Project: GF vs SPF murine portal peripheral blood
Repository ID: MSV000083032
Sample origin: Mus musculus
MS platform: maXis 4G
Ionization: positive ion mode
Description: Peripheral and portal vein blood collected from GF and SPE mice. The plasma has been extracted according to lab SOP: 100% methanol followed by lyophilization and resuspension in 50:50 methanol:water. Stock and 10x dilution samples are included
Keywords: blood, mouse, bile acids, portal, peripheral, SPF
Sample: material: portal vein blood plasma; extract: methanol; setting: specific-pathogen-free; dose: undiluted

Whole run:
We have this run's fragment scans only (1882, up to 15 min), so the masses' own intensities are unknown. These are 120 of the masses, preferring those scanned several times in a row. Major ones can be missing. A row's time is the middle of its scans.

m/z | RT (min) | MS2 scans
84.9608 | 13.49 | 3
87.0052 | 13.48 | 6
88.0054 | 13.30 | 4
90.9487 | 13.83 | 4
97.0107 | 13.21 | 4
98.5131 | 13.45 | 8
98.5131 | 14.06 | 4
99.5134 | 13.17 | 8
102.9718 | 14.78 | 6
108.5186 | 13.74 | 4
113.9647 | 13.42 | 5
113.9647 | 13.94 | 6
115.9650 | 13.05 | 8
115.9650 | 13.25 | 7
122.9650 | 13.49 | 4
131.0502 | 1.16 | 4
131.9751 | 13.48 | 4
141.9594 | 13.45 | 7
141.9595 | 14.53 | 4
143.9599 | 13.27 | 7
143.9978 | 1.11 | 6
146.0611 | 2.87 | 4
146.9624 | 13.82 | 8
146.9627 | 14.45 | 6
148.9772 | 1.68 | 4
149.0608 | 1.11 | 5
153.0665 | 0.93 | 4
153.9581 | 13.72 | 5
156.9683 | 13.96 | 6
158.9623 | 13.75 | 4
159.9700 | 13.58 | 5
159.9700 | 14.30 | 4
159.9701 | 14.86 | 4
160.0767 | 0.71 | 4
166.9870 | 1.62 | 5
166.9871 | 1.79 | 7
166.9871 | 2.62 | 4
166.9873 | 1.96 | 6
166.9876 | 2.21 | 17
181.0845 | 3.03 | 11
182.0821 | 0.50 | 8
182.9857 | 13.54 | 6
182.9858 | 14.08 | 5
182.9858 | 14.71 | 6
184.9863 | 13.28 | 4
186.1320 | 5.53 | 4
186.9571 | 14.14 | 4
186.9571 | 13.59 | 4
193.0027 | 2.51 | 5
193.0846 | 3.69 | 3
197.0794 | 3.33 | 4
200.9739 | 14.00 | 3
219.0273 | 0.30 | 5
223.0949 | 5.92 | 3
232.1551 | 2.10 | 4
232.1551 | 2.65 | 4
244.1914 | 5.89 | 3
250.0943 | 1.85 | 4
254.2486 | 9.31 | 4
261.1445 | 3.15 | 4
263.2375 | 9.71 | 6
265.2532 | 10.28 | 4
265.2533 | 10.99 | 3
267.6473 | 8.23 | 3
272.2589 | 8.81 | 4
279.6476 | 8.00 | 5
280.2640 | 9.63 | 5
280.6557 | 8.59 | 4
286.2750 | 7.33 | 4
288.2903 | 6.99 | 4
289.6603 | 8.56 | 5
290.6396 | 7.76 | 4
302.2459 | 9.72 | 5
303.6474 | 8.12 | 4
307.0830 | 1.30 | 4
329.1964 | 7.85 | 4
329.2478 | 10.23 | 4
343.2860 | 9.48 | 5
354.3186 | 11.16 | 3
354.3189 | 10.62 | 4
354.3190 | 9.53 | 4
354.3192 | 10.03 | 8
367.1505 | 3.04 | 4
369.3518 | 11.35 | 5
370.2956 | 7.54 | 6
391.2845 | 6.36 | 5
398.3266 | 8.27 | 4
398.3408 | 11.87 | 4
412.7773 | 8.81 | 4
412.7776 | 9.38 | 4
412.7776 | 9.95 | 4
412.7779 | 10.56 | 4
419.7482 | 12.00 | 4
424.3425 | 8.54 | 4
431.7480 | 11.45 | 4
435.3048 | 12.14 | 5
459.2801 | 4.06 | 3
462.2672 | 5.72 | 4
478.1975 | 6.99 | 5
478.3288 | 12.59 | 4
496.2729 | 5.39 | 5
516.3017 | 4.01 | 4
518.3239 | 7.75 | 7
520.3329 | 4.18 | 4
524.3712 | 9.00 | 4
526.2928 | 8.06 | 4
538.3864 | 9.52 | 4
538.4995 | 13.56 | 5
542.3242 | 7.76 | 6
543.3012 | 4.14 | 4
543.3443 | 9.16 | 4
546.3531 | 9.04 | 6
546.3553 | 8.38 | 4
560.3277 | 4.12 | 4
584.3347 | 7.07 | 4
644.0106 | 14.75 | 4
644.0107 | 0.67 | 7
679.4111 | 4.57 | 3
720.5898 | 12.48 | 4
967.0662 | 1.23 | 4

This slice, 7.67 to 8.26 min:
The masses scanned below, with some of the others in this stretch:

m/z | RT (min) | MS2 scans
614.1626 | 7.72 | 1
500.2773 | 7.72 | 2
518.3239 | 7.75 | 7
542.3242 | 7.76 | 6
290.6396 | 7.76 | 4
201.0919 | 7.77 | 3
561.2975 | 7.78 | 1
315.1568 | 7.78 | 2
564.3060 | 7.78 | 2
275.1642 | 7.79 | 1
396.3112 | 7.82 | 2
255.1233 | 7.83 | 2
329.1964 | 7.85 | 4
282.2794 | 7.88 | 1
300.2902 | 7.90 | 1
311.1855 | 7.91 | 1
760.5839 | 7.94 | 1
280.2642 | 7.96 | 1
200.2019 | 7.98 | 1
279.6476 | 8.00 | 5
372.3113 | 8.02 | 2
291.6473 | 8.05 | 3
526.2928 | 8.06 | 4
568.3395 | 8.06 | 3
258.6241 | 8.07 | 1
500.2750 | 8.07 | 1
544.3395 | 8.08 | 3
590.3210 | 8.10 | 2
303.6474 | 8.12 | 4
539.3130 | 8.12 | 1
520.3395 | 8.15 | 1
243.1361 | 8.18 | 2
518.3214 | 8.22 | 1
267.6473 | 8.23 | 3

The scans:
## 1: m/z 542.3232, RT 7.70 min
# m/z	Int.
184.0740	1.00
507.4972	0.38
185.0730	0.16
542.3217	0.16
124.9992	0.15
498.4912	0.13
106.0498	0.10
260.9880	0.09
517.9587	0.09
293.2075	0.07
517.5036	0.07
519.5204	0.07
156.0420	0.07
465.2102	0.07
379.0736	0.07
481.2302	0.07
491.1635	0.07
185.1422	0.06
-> A weak lead: LPC 20:5, C28H48NO7P, [M+H]+. (p = 0.58).
Annotated peaks: 106.0498 C3H8NO3+; 156.0420 C3H11NO4P+; 184.0740 C5H15NO4P+; 542.3217 C28H49NO7P+ (precursor)

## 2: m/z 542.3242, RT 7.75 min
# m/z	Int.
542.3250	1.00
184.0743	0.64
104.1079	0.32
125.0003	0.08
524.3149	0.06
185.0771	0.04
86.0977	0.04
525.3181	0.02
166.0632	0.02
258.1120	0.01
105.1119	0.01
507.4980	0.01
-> Level 3: LPC 20:5 | C28H48NO7P | [M+H]+.
Annotated peaks: 86.0977 C5H12N+; 104.1079 C5H14NO+; 125.0003 C2H6O4P+; 184.0743 C5H15NO4P+; 524.3149 C28H47NO6P+; 542.3250 C28H49NO7P+ (precursor)

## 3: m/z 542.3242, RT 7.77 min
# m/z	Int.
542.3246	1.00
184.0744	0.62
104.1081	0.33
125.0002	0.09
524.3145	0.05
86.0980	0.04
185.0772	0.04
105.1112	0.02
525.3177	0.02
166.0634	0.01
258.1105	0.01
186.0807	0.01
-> Lipid: LPC 20:5 (C28H48NO7P, [M+H]+).
Annotated peaks: 104.1081 C5H14NO+; 125.0002 C2H6O4P+; 184.0744 C5H15NO4P+; 542.3246 C28H49NO7P+ (precursor)

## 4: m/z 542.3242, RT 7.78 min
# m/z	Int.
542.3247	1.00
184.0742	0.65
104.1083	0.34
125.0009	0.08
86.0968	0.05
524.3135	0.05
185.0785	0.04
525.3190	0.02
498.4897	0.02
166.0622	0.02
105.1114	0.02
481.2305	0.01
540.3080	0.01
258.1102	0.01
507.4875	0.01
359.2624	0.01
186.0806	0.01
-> Fragments are those of a lysophosphatidylcholine. Mass fits LPC 20:5, C28H48NO7P, as [M+H]+. Double-bond position and branching are not determined.
Annotated peaks: 86.0968 C5H12N+; 104.1083 C5H14NO+; 125.0009 C2H6O4P+; 184.0742 C5H15NO4P+; 542.3247 C28H49NO7P+ (precursor)

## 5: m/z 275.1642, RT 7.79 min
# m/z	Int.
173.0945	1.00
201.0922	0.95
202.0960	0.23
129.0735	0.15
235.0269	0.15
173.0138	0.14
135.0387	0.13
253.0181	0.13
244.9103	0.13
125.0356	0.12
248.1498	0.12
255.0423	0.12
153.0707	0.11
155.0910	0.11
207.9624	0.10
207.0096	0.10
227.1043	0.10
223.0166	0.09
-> Best ion formula, uncertain: C17H23O3+.

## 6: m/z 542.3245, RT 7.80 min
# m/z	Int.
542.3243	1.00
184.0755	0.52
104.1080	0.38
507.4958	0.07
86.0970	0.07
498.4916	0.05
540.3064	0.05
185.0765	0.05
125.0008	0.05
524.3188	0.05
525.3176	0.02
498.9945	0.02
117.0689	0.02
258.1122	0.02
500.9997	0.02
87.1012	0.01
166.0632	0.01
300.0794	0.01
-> LPC 20:5, C28H48NO7P, [M+H]+; lysophosphatidylcholine by its class-specific fragments.
Annotated peaks: 86.0970 C5H12N+; 104.1080 C5H14NO+; 125.0008 C2H6O4P+; 524.3188 C28H47NO6P+; 542.3243 C28H49NO7P+ (precursor)

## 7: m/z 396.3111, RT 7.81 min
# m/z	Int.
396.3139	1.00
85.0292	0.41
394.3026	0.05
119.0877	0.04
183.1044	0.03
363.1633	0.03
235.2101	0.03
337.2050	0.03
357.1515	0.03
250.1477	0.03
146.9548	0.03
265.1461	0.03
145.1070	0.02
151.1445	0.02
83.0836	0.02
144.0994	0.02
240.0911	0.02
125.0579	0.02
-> The ion is C23H42NO4+. (p = 0.91). Class: Fatty Acyls.
Annotated peaks: 85.0292 C4H5O2+; 396.3139 C23H42NO4+ (precursor)

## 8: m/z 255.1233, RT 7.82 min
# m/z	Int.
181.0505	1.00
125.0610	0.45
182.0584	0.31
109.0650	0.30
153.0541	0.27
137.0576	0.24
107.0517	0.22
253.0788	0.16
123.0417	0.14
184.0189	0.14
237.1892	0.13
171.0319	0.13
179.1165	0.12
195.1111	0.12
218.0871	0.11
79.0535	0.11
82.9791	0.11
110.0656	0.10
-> Best ion formula, uncertain: C13H19O5+. This scan alone may not settle the call.

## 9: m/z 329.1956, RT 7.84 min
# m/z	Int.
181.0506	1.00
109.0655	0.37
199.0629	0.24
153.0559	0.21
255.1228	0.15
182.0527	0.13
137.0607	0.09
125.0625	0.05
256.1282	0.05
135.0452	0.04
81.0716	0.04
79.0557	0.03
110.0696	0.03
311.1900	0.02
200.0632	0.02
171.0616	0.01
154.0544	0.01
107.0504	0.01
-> Best ion formula, uncertain: C17H29O6+. Another ion of the same compound would help confirm this. (p = 0.73).
Annotated peaks: 109.0655 C7H9O+; 135.0452 C8H7O2+; 137.0607 C8H9O2+; 153.0559 C8H9O3+; 181.0506 C9H9O4+

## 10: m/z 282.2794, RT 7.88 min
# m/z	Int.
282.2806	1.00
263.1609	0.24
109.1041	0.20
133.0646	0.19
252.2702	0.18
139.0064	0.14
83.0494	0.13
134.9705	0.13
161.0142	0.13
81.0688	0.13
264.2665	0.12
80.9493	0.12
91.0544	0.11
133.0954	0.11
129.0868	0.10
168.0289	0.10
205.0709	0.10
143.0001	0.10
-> Best ion formula, uncertain: C18H36NO+.

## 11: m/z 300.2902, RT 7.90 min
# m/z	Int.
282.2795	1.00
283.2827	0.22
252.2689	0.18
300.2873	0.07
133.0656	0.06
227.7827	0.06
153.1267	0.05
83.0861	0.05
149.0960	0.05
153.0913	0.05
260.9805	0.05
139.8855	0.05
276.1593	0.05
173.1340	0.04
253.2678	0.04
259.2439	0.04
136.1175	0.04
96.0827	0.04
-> The ion is C18H38NO2+.

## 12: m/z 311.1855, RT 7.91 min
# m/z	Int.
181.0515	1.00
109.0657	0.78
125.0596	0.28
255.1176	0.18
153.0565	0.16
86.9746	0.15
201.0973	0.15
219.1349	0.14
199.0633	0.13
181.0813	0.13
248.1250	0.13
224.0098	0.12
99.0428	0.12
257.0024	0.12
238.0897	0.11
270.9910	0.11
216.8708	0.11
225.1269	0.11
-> Best ion formula, uncertain: C17H27O5+. (p = 0.77).
Annotated peaks: 109.0657 C7H9O+; 125.0596 C7H9O2+; 153.0565 C8H9O3+; 181.0515 C9H9O4+

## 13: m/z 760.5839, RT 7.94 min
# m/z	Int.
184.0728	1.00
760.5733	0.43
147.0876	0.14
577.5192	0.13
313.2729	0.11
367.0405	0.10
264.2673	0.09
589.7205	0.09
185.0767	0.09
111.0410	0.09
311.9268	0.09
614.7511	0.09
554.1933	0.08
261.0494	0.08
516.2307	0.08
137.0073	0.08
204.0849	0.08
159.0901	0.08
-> The ion is C42H83NO8P+.

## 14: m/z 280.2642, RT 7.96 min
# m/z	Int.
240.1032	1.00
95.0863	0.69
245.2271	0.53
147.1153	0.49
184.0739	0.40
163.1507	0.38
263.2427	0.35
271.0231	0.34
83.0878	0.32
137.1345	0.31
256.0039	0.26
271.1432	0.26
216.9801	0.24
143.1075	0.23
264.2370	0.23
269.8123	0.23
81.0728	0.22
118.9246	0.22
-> By mass alone: 95.0863 C7H11+.

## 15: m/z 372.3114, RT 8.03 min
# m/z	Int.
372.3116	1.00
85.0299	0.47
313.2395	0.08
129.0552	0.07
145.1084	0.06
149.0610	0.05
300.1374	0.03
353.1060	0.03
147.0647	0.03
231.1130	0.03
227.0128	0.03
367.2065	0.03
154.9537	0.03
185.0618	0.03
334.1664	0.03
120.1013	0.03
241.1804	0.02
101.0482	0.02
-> The ion is C21H42NO4+. (p = 0.96).
Annotated peaks: 85.0299 C4H5O2+; 129.0552 C6H9O3+; 149.0610 C9H9O2+; 241.1804 C14H25O3+; 313.2395 C18H33O4+; 372.3116 C21H42NO4+ (precursor)

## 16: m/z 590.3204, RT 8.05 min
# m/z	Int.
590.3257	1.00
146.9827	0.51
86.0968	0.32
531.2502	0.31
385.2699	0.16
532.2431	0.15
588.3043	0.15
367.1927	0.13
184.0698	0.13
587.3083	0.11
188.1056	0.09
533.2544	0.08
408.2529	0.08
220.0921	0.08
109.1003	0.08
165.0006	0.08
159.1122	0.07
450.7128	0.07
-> Best ion formula, uncertain: C30H50NNaO7P+. This scan alone may not settle the call.

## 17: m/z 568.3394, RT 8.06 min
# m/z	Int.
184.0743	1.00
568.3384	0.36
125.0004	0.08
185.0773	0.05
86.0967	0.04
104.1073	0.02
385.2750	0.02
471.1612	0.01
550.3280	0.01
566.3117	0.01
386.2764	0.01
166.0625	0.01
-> Level 3: LPC 22:6 | C30H50NO7P | [M+H]+. The chain is known only by its carbons and double bonds.
Annotated peaks: 86.0967 C5H12N+; 125.0004 C2H6O4P+; 184.0743 C5H15NO4P+; 568.3384 C30H51NO7P+ (precursor)

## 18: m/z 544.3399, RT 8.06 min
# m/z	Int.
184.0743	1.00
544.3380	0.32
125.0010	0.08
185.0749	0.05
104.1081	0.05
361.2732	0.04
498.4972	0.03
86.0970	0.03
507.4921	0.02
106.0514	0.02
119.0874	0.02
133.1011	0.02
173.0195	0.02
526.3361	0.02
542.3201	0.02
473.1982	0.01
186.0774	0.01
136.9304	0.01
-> [M+H]+ of LPC 20:4, C28H50NO7P (rule-based lipid annotation).
Annotated peaks: 104.1081 C5H14NO+; 125.0010 C2H6O4P+; 184.0743 C5H15NO4P+; 544.3380 C28H51NO7P+ (precursor)

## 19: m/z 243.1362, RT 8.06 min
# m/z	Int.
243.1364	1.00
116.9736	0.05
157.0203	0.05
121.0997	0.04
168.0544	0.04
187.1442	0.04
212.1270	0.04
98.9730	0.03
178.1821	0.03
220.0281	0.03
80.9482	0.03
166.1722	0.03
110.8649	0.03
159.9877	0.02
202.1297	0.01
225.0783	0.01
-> Best ion formula, uncertain: C14H20NaO2+. Another ion of the same compound would help confirm this.

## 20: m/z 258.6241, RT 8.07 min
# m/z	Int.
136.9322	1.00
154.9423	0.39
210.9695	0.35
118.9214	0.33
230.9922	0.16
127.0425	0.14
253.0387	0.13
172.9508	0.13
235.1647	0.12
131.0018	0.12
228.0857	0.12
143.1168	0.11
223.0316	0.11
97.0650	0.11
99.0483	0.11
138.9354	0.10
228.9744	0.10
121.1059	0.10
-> Reads as inorganic or metal-containing ion. This scan alone may not settle the call. (p = 0.78)

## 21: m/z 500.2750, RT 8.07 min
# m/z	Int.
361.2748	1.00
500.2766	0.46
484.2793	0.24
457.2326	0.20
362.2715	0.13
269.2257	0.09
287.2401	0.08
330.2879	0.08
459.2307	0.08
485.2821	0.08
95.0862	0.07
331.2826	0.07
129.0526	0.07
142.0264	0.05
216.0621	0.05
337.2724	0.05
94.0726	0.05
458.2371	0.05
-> A weak lead: LPE 18:2, C23H44NO7P, [M+Na]+. Another ion of the same compound would help confirm this. (p = 0.67).
Annotated peaks: 95.0862 C7H11+; 129.0526 C4H10NaO3+; 337.2724 C19H38NaO3+; 361.2748 C21H38NaO3+; 362.2715 C22H36NO3+; 500.2766 C23H44NNaO7P+ (precursor)

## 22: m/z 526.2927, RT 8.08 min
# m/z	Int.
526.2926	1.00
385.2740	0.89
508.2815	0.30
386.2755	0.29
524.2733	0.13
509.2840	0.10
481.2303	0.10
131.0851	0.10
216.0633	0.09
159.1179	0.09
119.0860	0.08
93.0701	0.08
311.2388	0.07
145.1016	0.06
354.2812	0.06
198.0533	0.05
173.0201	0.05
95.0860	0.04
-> [M+H]+ of LPE 22:6, C27H44NO7P (rule-based lipid annotation).
Annotated peaks: 93.0701 C7H9+; 95.0860 C7H11+; 119.0860 C9H11+; 145.1016 C11H13+; 159.1179 C12H15+; 198.0533 C5H13NO5P+; 311.2388 C22H31O+; 354.2812 C24H36NO+; 526.2926 C27H45NO7P+ (precursor)

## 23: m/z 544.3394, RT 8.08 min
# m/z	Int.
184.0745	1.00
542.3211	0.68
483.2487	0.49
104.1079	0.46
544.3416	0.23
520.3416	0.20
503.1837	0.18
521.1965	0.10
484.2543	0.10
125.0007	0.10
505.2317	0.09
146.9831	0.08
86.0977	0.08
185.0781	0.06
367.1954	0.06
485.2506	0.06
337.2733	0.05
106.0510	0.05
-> A weak lead: LPC 20:4, C28H50NO7P, [M+H]+.

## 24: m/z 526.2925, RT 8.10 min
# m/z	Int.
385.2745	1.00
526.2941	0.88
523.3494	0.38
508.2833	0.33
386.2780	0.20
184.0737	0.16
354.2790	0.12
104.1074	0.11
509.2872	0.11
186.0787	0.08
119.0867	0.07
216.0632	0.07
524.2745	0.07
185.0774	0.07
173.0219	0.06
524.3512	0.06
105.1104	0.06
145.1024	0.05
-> The ion is C27H45NO7P+.

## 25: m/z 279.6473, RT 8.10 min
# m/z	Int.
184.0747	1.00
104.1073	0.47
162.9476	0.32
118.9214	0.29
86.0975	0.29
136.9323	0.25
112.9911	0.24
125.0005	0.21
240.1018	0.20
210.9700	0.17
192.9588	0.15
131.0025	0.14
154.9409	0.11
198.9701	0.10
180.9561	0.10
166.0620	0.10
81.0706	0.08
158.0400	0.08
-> Unknown.

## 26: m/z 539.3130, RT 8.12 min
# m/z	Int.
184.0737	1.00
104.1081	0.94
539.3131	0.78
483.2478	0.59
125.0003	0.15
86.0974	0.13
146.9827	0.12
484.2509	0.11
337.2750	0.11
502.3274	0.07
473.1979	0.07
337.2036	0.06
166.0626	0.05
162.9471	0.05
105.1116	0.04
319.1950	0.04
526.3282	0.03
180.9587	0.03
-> By mass alone: 104.1081 C5H14NO+, 86.0974 C5H12N+. Possible markers: 104.1081 (choline).

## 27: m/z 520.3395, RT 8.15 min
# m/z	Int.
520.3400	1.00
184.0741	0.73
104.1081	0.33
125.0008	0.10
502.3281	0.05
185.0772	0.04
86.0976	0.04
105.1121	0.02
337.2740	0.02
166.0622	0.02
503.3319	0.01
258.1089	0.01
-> [M+H]+ of LPC 18:2, C26H50NO7P (rule-based lipid annotation).
Annotated peaks: 86.0976 C5H12N+; 104.1081 C5H14NO+; 125.0008 C2H6O4P+; 184.0741 C5H15NO4P+; 520.3400 C26H51NO7P+ (precursor)

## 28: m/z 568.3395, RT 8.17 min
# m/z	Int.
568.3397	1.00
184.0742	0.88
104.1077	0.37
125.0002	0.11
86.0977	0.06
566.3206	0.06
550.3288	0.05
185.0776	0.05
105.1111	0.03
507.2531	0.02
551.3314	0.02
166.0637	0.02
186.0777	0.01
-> lysophosphatidylcholine; LPC 22:6; C30H50NO7P; [M+H]+.
Annotated peaks: 86.0977 C5H12N+; 104.1077 C5H14NO+; 125.0002 C2H6O4P+; 184.0742 C5H15NO4P+; 568.3397 C30H51NO7P+ (precursor)

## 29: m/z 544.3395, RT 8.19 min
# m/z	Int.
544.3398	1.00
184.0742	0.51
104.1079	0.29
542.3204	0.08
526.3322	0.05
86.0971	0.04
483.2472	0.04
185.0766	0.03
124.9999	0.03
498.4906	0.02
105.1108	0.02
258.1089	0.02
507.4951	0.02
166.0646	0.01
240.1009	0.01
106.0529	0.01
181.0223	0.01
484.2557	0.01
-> Lipid: LPC 20:4 (C28H50NO7P, [M+H]+).
Annotated peaks: 86.0971 C5H12N+; 104.1079 C5H14NO+; 124.9999 C2H6O4P+; 184.0742 C5H15NO4P+; 526.3322 C28H49NO6P+; 544.3398 C28H51NO7P+ (precursor)

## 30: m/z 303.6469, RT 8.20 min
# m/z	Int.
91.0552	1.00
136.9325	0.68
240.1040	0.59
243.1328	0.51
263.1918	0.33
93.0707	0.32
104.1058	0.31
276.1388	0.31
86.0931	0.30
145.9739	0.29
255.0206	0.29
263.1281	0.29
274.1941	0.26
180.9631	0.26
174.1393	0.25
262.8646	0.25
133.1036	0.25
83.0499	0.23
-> By mass alone: 93.0707 C7H9+, 91.0552 C7H7+, 83.0499 C5H7O+. Possible markers: 91.0552 (benzyl or tropylium).

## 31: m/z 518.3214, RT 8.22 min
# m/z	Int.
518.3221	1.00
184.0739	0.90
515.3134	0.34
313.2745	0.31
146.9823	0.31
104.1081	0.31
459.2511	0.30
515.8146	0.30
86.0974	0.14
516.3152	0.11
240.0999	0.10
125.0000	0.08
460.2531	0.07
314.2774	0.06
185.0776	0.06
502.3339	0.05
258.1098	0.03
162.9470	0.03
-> The ion is C24H50NNaO7P+. (p = 0.99). Class: Glycerophospholipids.
Annotated peaks: 86.0974 C5H12N+; 104.1081 C5H14NO+; 146.9823 C2H5NaO4P+; 313.2745 C19H37O3+; 459.2511 C21H41NaO7P+

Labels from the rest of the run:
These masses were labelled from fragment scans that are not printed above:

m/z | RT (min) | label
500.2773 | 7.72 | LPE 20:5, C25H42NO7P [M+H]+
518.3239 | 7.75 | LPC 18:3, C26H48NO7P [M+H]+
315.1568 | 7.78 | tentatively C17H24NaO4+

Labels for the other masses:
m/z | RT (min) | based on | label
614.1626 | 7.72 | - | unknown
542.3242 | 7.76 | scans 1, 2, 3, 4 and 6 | LPC 20:5, C28H48NO7P [M+H]+
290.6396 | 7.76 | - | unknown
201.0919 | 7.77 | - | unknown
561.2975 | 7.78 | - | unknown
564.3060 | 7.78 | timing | probably [M+Na]+ of the molecule that gives 542.3242 (LPC 20:5)
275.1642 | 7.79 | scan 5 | tentatively C17H23O3+
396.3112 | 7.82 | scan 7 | C23H42NO4+
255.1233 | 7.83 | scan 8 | tentatively C13H19O5+
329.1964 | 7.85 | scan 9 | tentatively C17H29O6+
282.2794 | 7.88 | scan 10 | tentatively C18H36NO+
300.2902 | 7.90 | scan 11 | probably C18H38NO2+
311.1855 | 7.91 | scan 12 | tentatively C17H27O5+
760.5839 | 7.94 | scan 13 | probably C42H83NO8P+
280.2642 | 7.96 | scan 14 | unknown
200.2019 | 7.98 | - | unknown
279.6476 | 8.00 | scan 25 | unknown
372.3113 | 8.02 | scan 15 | C21H42NO4+
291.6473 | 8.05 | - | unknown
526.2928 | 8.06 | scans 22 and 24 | LPE 22:6, C27H44NO7P [M+H]+
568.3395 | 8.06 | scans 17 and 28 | LPC 22:6, C30H50NO7P [M+H]+
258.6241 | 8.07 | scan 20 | probably an inorganic or metal-containing ion
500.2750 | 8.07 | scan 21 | tentatively LPE 18:2, C23H44NO7P [M+Na]+
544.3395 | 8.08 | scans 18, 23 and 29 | LPC 20:4, C28H50NO7P [M+H]+
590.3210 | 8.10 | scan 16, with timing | probably [M+Na]+ of the molecule that gives 568.3395 (LPC 22:6)
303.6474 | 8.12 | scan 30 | unknown
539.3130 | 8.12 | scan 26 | unknown
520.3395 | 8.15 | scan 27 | LPC 18:2, C26H50NO7P [M+H]+
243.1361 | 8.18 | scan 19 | tentatively C14H20NaO2+
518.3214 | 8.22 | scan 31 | C24H50NNaO7P+
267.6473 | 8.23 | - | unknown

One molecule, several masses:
- At 7.76 min, 2 masses probably come from one molecule, LPC 20:5 (C28H48NO7P): 542.3242 [M+H]+ and 564.3060 [M+Na]+.
- At 8.06 min, 2 masses probably come from one molecule, LPC 22:6 (C30H50NO7P): 568.3395 [M+H]+ and 590.3210 [M+Na]+.